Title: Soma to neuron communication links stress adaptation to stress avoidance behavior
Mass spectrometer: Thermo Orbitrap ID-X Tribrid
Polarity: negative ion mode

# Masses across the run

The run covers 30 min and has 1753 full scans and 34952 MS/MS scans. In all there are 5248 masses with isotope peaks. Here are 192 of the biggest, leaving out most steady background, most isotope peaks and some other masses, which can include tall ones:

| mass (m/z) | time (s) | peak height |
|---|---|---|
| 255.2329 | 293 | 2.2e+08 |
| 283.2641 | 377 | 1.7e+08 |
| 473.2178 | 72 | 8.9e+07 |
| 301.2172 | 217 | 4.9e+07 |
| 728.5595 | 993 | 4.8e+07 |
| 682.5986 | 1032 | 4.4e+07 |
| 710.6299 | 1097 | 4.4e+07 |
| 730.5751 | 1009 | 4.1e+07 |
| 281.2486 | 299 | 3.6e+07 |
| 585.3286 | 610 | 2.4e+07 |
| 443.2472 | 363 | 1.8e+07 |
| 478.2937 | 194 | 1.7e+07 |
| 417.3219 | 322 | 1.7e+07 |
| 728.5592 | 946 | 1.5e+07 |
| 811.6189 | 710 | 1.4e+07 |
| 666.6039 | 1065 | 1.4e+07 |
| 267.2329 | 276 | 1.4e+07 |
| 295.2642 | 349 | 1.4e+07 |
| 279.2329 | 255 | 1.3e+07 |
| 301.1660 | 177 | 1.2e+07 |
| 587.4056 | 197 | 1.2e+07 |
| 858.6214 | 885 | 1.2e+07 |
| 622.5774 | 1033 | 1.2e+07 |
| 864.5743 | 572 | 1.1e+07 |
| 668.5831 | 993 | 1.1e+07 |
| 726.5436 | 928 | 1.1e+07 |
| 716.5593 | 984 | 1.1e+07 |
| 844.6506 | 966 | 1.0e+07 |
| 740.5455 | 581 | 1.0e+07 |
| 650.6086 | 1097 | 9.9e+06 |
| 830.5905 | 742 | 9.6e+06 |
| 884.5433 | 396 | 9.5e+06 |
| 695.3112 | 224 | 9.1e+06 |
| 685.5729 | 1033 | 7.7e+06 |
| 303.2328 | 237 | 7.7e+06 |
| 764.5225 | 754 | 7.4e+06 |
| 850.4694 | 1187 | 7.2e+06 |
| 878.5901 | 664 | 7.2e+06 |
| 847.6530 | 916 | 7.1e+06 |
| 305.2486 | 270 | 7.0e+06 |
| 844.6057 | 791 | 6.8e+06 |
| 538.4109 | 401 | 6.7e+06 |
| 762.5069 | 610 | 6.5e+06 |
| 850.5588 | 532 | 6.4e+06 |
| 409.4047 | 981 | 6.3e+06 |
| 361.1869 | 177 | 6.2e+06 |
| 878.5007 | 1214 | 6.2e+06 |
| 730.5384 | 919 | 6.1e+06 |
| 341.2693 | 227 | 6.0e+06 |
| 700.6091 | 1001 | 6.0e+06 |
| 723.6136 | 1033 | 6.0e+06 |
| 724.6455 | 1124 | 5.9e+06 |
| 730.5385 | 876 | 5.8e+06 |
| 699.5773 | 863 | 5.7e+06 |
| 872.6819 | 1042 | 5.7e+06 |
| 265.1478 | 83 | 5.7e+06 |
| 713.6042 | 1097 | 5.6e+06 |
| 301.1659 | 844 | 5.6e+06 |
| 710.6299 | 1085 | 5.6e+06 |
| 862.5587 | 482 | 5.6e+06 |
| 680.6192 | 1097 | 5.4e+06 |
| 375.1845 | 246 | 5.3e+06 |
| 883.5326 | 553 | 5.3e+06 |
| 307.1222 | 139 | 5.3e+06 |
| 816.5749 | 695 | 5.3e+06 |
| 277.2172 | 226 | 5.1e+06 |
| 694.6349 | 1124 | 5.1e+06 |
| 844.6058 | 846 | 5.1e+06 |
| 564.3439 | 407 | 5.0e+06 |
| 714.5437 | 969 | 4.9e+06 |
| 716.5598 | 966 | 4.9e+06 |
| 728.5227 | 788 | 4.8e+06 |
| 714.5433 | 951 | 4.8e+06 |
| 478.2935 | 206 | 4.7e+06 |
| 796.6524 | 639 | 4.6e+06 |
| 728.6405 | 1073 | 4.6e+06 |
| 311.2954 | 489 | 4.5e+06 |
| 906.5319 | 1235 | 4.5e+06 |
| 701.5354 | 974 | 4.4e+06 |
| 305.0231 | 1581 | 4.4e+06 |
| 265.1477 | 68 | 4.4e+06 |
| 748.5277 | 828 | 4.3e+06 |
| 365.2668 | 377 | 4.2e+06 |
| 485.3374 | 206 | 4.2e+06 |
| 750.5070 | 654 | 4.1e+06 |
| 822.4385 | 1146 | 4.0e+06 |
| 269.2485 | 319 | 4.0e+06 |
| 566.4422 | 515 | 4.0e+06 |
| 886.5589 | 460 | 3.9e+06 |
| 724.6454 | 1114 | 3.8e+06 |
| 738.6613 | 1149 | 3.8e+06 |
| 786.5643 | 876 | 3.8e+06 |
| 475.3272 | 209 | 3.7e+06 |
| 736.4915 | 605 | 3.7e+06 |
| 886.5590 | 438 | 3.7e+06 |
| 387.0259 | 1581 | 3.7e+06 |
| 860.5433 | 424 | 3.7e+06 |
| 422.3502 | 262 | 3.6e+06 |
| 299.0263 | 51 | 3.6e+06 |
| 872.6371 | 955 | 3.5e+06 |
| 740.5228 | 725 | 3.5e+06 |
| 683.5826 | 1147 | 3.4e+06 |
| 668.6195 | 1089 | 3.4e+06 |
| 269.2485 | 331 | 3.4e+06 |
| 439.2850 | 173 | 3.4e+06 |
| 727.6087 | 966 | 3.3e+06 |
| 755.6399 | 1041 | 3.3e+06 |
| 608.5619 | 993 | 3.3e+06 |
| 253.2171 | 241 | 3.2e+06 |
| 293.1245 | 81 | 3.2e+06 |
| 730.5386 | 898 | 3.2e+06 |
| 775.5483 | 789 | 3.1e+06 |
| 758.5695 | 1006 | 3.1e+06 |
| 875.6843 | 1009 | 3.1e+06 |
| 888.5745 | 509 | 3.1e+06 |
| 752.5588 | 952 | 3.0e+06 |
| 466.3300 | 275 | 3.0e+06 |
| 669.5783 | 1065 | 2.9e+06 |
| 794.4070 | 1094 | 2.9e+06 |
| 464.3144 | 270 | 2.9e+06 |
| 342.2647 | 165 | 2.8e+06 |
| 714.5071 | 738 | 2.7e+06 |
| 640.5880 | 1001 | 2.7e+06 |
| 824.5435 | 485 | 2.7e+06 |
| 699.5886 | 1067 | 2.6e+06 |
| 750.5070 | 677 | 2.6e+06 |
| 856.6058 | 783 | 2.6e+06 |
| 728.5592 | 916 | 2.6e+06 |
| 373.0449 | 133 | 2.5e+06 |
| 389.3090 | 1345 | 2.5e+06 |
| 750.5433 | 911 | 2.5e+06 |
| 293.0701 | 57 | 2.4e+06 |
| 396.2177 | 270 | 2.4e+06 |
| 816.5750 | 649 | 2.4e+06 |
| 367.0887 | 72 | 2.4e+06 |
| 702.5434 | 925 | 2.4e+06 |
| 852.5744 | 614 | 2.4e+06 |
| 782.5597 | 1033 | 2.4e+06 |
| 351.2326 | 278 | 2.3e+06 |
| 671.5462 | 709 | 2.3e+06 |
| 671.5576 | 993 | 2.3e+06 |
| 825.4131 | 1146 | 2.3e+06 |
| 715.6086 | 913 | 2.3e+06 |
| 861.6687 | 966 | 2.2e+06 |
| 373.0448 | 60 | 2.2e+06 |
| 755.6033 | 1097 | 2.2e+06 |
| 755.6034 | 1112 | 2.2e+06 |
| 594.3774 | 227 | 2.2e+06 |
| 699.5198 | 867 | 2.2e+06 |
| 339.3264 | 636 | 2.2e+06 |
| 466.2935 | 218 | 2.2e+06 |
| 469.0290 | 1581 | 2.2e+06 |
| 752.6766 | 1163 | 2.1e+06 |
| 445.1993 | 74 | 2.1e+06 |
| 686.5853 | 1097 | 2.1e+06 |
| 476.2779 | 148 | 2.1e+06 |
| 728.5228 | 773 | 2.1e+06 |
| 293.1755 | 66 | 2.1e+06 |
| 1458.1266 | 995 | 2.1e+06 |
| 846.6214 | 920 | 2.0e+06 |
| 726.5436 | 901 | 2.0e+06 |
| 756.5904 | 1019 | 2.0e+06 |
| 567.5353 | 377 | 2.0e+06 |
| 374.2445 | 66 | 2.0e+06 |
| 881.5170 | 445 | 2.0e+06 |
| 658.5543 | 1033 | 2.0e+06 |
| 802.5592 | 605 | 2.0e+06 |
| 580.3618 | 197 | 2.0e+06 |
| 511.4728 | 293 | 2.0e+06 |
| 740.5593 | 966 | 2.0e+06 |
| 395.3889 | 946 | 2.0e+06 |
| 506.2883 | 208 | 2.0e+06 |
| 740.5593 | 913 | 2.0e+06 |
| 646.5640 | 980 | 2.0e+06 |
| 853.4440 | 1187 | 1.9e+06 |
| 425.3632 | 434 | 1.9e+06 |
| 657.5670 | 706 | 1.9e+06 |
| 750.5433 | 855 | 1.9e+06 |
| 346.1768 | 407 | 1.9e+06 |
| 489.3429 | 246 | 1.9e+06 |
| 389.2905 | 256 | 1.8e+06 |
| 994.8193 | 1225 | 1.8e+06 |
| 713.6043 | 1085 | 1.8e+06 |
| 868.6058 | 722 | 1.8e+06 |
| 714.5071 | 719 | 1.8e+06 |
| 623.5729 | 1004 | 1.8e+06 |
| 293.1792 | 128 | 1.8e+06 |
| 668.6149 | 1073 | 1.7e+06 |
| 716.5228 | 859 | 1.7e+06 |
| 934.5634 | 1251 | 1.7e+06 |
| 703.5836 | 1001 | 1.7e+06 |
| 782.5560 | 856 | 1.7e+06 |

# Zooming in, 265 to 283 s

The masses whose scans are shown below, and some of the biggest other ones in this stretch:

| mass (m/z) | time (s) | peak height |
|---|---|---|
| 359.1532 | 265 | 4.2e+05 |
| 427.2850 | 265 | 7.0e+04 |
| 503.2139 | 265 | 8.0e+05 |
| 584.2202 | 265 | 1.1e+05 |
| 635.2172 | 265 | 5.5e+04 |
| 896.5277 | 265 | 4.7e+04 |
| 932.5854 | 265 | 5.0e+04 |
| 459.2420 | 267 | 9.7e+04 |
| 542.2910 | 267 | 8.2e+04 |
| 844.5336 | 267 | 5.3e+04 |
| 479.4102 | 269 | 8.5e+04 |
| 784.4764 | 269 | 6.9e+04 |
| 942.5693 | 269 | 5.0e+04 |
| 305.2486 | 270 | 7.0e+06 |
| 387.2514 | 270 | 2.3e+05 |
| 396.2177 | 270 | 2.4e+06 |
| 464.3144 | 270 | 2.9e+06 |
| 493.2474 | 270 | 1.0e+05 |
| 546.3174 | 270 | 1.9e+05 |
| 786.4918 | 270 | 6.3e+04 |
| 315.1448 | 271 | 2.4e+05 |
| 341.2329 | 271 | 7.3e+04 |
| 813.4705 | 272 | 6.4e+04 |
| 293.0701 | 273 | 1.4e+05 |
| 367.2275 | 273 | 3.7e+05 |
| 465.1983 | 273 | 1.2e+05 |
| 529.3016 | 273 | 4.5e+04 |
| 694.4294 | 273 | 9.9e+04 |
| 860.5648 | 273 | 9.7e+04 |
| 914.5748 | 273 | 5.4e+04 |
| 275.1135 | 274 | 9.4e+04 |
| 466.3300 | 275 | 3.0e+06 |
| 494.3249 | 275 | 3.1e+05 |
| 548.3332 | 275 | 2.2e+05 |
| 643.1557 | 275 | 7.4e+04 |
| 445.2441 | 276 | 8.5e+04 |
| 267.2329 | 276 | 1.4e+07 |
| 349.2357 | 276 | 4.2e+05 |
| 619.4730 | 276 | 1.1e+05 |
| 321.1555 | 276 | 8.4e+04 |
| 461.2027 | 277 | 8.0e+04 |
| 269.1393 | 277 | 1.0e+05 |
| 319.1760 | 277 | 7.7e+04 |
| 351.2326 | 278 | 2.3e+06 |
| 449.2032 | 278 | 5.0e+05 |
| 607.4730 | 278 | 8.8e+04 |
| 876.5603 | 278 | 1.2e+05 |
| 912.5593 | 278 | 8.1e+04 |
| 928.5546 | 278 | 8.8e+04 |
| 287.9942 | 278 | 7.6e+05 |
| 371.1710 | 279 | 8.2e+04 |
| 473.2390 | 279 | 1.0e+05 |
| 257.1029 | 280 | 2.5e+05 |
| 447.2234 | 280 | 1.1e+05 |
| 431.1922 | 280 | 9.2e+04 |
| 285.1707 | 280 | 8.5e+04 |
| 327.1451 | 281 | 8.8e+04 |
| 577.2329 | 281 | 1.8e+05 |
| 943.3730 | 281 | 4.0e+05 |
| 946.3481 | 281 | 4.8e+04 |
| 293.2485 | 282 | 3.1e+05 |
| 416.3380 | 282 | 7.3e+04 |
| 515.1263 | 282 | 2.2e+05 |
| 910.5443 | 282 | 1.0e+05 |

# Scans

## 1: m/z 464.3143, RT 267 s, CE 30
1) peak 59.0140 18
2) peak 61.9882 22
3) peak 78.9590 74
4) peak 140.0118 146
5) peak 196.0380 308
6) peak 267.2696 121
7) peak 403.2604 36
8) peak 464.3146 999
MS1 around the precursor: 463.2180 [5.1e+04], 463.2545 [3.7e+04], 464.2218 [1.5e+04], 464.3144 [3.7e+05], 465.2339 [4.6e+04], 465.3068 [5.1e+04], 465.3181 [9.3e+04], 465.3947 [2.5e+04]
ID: Composition C23H47NO6P-; not identified further. Estimated probability 1.00. Likely class: Glycerophospholipids.
Peak formulas, by exact mass: 464.3146: precursor | 267.2696: C18H35O- (loss of C5H12NO5P) | 196.0380: C5H11NO5P- | 140.0118: C2H7NO4P- | 78.9590: O3P- | 59.0140: C2H3O2-

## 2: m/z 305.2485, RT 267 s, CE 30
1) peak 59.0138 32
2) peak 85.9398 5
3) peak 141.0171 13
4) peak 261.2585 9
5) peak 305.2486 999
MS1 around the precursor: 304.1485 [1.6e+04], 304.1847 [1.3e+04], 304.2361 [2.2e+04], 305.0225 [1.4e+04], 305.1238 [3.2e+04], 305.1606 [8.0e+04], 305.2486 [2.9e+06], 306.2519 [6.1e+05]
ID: Composition C20H33O2-; not identified further. May be an in-source fragment. Estimated probability 1.00.
Peak formulas, by exact mass: 305.2486: precursor | 261.2585: C19H33- (loss of CO2) | 59.0138: C2H3O2-

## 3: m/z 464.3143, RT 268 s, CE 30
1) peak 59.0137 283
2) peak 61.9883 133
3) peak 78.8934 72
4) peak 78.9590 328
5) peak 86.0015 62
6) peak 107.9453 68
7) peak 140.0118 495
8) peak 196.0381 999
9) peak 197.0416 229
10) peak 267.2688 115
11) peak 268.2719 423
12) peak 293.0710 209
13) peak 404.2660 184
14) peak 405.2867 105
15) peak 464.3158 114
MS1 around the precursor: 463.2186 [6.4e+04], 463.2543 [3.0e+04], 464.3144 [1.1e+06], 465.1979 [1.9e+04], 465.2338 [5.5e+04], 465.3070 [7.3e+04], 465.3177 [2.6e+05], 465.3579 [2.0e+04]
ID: Composition C23H47NO6P-; not identified further. Estimated probability 0.97. Likely class: Glycerophospholipids.
Peak formulas, by exact mass: 464.3158: precursor | 267.2688: C18H35O- (loss of C5H12NO5P) | 196.0381: C5H11NO5P- | 140.0118: C2H7NO4P- | 78.9590: O3P- | 59.0137: C2H3O2-

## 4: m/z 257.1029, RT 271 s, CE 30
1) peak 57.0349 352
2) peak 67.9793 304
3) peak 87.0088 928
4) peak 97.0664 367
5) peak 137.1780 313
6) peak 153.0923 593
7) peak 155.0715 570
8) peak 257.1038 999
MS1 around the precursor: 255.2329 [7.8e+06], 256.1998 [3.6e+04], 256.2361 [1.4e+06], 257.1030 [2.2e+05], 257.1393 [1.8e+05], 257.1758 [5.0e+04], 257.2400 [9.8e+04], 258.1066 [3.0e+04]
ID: Composition C12H17O6-; not identified further. Estimated probability 0.99.
Peak formulas, by exact mass: 257.1038: precursor | 155.0715: C8H11O3- (loss of C4H6O3) | 153.0923: C9H13O2- (loss of C3H4O4) | 97.0664: C6H9O- (loss of C6H8O5) | 87.0088: C3H3O3- (loss of C9H14O3) | 57.0349: C3H5O-

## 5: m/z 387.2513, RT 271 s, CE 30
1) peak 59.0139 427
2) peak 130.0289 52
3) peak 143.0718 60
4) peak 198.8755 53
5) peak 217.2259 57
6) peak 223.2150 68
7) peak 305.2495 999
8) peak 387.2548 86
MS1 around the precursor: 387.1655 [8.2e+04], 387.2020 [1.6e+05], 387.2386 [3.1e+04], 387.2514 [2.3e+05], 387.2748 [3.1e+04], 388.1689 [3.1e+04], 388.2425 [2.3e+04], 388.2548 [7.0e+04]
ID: Best ion formula, uncertain: C24H35O4-. Estimated probability 0.71. The spectrum may be mixed.
Peak formulas, by exact mass: 387.2548: precursor | 305.2495: C20H33O2- (loss of C4H2O2) | 143.0718: C7H11O3- | 59.0139: C2H3O2-

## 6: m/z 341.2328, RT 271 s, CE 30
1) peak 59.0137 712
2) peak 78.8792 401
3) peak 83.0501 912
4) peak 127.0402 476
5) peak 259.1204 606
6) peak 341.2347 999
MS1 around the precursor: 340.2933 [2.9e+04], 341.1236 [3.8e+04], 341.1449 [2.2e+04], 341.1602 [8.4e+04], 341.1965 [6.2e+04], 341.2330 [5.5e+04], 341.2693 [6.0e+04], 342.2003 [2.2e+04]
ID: Composition C19H33O5-; not identified further. Estimated probability 0.91.
Peak formulas, by exact mass: 341.2347: precursor | 127.0402: C6H7O3- | 83.0501: C5H7O- | 59.0137: C2H3O2-

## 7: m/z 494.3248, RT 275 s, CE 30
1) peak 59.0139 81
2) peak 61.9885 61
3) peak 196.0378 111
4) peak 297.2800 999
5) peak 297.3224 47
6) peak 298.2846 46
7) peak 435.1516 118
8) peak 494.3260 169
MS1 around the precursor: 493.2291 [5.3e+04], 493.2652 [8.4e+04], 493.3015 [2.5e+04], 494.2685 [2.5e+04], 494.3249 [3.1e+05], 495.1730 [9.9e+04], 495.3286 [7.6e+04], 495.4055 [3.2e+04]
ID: Level 3: LPE 19:0 | C24H50NO7P | [M-H]-. The spectrum gives chain length, not branching or attachment site.
Peak formulas, by exact mass: 494.3260: precursor | 297.2800: C19H37O2- (loss of C5H12NO5P) | 196.0378: C5H11NO5P- | 59.0139: C2H3O2-

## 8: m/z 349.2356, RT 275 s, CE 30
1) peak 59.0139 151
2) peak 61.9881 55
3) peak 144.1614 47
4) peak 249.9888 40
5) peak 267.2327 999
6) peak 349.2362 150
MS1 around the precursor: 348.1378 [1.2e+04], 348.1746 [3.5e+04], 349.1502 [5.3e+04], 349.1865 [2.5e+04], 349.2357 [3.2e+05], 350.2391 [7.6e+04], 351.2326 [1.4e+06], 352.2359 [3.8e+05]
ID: Composition C19H34NaO4-; not identified further. This ion alone may not settle the call. Estimated probability 0.93.
Peak formulas, by exact mass: 349.2362: precursor | 267.2327: C17H31O2- (loss of C2H3NaO2) | 59.0139: C2H3O2-

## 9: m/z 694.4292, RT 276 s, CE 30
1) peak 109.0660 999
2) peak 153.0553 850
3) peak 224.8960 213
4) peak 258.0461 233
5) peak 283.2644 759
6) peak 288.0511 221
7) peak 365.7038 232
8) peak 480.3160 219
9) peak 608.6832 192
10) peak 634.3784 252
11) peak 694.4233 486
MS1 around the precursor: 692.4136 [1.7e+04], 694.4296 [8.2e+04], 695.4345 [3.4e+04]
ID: Best formula C34H66NO11P as [M-H]-; not identified further.
Peak formulas, by exact mass: 694.4233: precursor | 288.0511: C14H10NO6- | 283.2644: C18H35O2- | 153.0553: C8H9O3- | 109.0660: C7H9O-

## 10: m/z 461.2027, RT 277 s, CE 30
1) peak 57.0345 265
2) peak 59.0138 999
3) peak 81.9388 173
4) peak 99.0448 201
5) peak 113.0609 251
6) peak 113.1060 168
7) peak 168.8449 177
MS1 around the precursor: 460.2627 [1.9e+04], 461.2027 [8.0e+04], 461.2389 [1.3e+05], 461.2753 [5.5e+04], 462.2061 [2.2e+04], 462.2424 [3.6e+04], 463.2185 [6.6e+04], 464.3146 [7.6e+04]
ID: Composition C21H33O11-; not identified further. Estimated probability 0.99.
Peak formulas, by exact mass: 113.0609: C6H9O2- | 99.0448: C5H7O2- | 59.0138: C2H3O2- | 57.0345: C3H5O-

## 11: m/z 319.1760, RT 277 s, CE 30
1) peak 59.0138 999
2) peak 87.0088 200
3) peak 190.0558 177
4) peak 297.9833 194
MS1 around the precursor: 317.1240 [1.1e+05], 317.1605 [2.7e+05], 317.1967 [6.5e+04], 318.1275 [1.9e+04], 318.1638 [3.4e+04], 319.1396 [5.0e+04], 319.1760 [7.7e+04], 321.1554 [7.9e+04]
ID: Composition C15H27O7-; not identified further. Estimated probability 0.92.
Peak formulas, by exact mass: 87.0088: C3H3O3- | 59.0138: C2H3O2-

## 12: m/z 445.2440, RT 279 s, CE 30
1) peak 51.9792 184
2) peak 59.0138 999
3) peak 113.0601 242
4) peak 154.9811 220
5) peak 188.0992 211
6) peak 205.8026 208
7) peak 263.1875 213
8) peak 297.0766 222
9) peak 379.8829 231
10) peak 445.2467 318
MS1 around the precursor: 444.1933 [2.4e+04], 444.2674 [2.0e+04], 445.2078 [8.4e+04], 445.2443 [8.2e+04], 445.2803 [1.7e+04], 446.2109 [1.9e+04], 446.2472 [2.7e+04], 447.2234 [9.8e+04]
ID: Best ion formula, uncertain: C22H37O9-. This scan alone may not settle the call. The spectrum may be mixed.

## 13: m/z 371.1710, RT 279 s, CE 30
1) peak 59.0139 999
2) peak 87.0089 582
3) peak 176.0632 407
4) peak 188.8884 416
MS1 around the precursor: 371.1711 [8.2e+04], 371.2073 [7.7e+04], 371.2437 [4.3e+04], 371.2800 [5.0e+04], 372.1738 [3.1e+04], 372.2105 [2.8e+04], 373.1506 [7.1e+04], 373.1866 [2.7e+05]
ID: Best ion formula, uncertain: C18H27O8-. Estimated probability 0.73. The spectrum may be mixed.
Peak formulas, by exact mass: 176.0632: C14H8-• | 87.0089: C3H3O3- | 59.0139: C2H3O2-

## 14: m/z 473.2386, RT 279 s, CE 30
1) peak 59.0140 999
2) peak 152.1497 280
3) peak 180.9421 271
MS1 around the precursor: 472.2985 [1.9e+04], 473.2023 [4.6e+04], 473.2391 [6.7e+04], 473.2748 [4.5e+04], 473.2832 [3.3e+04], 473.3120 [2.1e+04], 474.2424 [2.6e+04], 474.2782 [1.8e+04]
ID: Composition C23H37O10-; not identified further. This scan alone may not settle the call. Estimated probability 0.90. The spectrum may be mixed.
Peak formulas, by exact mass: 59.0140: C2H3O2-

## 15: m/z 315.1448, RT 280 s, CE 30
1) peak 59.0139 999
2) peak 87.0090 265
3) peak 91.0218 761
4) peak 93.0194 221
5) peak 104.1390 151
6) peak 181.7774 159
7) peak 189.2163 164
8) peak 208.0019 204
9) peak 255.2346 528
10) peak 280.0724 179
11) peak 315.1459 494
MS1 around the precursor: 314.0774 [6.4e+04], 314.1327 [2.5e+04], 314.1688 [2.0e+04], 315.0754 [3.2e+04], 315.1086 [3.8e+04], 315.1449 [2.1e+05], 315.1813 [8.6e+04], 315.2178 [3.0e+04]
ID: Composition C15H23O7-; not identified further. This ion alone may not settle the call. Some main peaks are unassigned, so the spectrum may be mixed.

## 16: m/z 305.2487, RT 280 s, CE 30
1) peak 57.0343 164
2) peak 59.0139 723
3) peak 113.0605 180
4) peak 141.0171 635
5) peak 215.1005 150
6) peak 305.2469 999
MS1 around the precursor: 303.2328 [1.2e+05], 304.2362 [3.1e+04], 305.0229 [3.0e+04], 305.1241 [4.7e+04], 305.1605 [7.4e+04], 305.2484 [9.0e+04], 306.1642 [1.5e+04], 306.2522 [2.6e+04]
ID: Ion C20H33O2-, likely [M-H]- of C20H34O2; structure open. Estimated probability 0.86. The spectrum may be mixed.
Peak formulas, by exact mass: 305.2469: precursor | 113.0605: C6H9O2- (loss of C14H24) | 59.0139: C2H3O2- | 57.0343: C3H5O-

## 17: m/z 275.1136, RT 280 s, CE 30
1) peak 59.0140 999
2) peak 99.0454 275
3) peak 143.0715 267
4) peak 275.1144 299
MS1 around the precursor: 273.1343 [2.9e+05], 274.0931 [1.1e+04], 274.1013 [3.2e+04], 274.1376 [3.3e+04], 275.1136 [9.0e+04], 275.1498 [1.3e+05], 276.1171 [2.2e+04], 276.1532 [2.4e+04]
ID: Composition C12H19O7-; not identified further. This scan alone may not settle the call. Estimated probability 0.92. The spectrum may be mixed.
Peak formulas, by exact mass: 275.1144: precursor | 143.0715: C7H11O3- (loss of C5H8O4) | 99.0454: C5H7O2- (loss of C7H12O5) | 59.0140: C2H3O2-

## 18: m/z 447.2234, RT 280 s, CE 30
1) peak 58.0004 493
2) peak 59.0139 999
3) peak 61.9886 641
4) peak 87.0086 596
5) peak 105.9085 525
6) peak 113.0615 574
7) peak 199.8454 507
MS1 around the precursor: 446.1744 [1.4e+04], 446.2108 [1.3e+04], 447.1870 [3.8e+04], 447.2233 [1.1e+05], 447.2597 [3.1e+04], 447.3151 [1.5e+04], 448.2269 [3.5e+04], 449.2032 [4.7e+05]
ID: Best ion formula, uncertain: C21H35O10-. This scan alone may not settle the call. Estimated probability 0.88.
Peak formulas, by exact mass: 113.0615: C6H9O2- | 87.0086: C3H3O3- | 59.0139: C2H3O2-

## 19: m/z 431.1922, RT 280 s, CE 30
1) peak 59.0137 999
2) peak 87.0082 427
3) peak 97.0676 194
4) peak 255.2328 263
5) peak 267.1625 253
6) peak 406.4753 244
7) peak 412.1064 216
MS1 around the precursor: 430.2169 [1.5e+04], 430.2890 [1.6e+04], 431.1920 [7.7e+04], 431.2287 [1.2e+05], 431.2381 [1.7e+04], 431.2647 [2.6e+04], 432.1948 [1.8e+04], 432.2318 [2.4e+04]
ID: Best ion formula, uncertain: C20H31O10-. Estimated probability 0.83. The spectrum may be mixed.
Peak formulas, by exact mass: 87.0082: C3H3O3- | 59.0137: C2H3O2-

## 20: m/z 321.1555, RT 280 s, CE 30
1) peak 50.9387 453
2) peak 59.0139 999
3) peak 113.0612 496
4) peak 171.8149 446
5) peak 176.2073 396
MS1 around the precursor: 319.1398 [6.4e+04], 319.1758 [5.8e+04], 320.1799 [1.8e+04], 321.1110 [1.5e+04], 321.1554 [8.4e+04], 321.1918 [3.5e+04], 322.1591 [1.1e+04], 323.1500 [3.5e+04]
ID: Best ion formula, uncertain: C14H25O8-. This scan alone may not settle the call. Estimated probability 0.90.
Peak formulas, by exact mass: 113.0612: C6H9O2- | 59.0139: C2H3O2-

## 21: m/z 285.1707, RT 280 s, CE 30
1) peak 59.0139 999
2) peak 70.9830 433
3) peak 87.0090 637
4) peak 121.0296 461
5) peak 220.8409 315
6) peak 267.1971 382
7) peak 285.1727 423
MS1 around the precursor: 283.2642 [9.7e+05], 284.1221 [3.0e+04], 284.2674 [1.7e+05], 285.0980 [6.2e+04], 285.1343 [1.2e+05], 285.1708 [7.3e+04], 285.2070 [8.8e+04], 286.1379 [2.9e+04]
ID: Best ion formula, uncertain: C15H25O5-. Estimated probability 0.62. The spectrum may be mixed.
Peak formulas, by exact mass: 285.1727: precursor | 121.0296: C7H5O2- | 87.0090: C3H3O3- (loss of C12H22O2) | 59.0139: C2H3O2-

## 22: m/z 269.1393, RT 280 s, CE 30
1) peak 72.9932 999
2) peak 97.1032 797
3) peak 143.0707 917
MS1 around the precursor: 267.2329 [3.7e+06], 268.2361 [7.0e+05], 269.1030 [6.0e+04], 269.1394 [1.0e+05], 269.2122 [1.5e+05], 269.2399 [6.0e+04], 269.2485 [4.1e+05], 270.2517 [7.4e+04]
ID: Best ion formula, uncertain: C14H21O5-. Estimated probability 0.72. The spectrum may be mixed.
Peak formulas, by exact mass: 143.0707: C7H11O3- (loss of C7H10O2) | 97.1032: C7H13- (loss of C7H8O5) | 72.9932: C2HO3- (loss of C12H20O2)

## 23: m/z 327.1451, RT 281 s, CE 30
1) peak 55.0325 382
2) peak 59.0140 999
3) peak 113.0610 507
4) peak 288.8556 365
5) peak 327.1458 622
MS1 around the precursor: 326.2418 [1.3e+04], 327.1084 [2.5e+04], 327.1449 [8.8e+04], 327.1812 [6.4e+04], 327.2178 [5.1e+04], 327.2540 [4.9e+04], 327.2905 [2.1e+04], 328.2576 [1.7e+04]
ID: Best ion formula, uncertain: C16H23O7-. This scan alone may not settle the call. Estimated probability 0.77. The spectrum may be mixed.
Peak formulas, by exact mass: 327.1458: precursor | 113.0610: C6H9O2- | 59.0140: C2H3O2-

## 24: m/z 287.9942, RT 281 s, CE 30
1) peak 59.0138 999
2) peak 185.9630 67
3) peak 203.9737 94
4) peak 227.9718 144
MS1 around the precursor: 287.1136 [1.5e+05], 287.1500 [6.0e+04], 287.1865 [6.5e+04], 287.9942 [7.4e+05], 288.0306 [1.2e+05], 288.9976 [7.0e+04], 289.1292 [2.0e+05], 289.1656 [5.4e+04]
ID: Tentative formulas, best first: C8H8N3O5P2- 0.54; C6H11NO8PS- 0.10. Top candidate: [M-H]- of C8H9N3O5P2. Under C8H8N3O5P2-: peaks explained: 203.9737 C4H4N3O3P2-, 59.0138 C2H3O2-.

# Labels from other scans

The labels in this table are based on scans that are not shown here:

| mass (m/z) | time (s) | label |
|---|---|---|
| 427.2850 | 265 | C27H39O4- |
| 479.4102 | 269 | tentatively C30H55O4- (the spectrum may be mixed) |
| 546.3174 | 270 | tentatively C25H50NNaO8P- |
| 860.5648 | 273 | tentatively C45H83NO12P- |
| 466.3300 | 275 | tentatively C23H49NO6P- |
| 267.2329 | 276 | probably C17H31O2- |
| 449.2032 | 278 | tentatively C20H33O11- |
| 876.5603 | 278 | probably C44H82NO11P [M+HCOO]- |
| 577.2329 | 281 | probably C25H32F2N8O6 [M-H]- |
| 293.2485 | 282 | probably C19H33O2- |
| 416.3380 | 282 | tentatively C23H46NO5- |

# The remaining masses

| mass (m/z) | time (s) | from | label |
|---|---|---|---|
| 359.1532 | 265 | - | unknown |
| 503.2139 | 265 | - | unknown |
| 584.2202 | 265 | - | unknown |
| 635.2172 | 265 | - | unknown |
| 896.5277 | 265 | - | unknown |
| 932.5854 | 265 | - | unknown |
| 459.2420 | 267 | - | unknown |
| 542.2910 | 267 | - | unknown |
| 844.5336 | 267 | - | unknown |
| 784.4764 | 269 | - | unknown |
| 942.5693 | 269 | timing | probably [M-H+CH3COONa]- of the molecule that gives 860.5648 (tentatively C45H84NO12P) |
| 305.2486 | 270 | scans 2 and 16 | probably C20H34O2 [M-H]- (the spectrum may be mixed) |
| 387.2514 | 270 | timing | probably [M-H+CH3COONa]- of the molecule that gives 305.2486 (C20H34O2) |
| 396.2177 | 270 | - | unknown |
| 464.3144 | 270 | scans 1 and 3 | C23H47NO6P- |
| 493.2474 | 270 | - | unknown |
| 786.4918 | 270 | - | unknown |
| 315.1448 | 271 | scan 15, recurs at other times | probably C15H23O7- (the spectrum may be mixed) (perhaps background, or a peak's tail) |
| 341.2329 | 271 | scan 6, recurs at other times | C19H33O5- (perhaps background, or a peak's tail) |
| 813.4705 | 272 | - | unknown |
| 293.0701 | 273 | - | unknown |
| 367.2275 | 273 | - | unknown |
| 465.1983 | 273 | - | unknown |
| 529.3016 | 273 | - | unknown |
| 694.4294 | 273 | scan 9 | probably C34H66NO11P [M-H]- |
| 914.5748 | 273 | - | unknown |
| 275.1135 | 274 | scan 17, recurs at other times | probably C12H19O7- (the spectrum may be mixed) (perhaps background, or a peak's tail) |
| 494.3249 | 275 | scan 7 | LPE 19:0, C24H50NO7P [M-H]- |
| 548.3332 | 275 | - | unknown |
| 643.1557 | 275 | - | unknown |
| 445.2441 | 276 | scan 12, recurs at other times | tentatively C22H37O9- (the spectrum may be mixed) (perhaps background, or a peak's tail) |
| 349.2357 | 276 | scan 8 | probably C19H34NaO4- |
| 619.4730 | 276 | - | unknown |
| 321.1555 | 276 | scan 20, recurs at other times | tentatively C14H25O8- (perhaps background, or a peak's tail) |
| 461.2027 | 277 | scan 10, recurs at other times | C21H33O11- (perhaps background, or a peak's tail) |
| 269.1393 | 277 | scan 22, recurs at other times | tentatively C14H21O5- (the spectrum may be mixed) (perhaps background, or a peak's tail) |
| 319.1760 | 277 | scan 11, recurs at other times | C15H27O7- (perhaps background, or a peak's tail) |
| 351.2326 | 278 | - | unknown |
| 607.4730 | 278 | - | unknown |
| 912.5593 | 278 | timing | probably [M-H+CH3COONa]- of the molecule that gives 876.5603 (C44H82NO11P) |
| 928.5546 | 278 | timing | probably [M-H+HCOONa]- of the molecule that gives 860.5648 (tentatively C45H84NO12P) |
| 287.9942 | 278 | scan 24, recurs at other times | unknown (perhaps background, or a peak's tail) |
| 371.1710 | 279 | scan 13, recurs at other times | tentatively C18H27O8- (the spectrum may be mixed) (perhaps background, or a peak's tail) |
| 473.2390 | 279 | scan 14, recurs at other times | probably C23H37O10- (the spectrum may be mixed) (perhaps background, or a peak's tail) |
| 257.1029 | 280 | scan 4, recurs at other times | C12H17O6- (perhaps background, or a peak's tail) |
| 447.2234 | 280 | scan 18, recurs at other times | tentatively C21H35O10- (perhaps background, or a peak's tail) |
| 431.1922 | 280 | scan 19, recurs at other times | tentatively C20H31O10- (the spectrum may be mixed) (perhaps background, or a peak's tail) |
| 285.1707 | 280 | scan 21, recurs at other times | tentatively C15H25O5- (the spectrum may be mixed) (perhaps background, or a peak's tail) |
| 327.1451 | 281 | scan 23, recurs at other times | tentatively C16H23O7- (the spectrum may be mixed) (perhaps background, or a peak's tail) |
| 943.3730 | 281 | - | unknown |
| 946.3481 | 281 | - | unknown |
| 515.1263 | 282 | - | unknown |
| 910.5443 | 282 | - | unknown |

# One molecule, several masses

- At 270 s, 2 masses probably come from one molecule, C20H34O2: 305.2486 [M-H]- and 387.2514 [M-H+CH3COONa]-.
- At 273 s, 3 masses probably come from one molecule, C45H84NO12P: 860.5648 [M-H]-, 928.5546 [M-H+HCOONa]- and 942.5693 [M-H+CH3COONa]-.
- At 278 s, 2 masses probably come from one molecule, C44H82NO11P: 876.5603 [M+HCOO]- and 912.5593 [M-H+CH3COONa]-.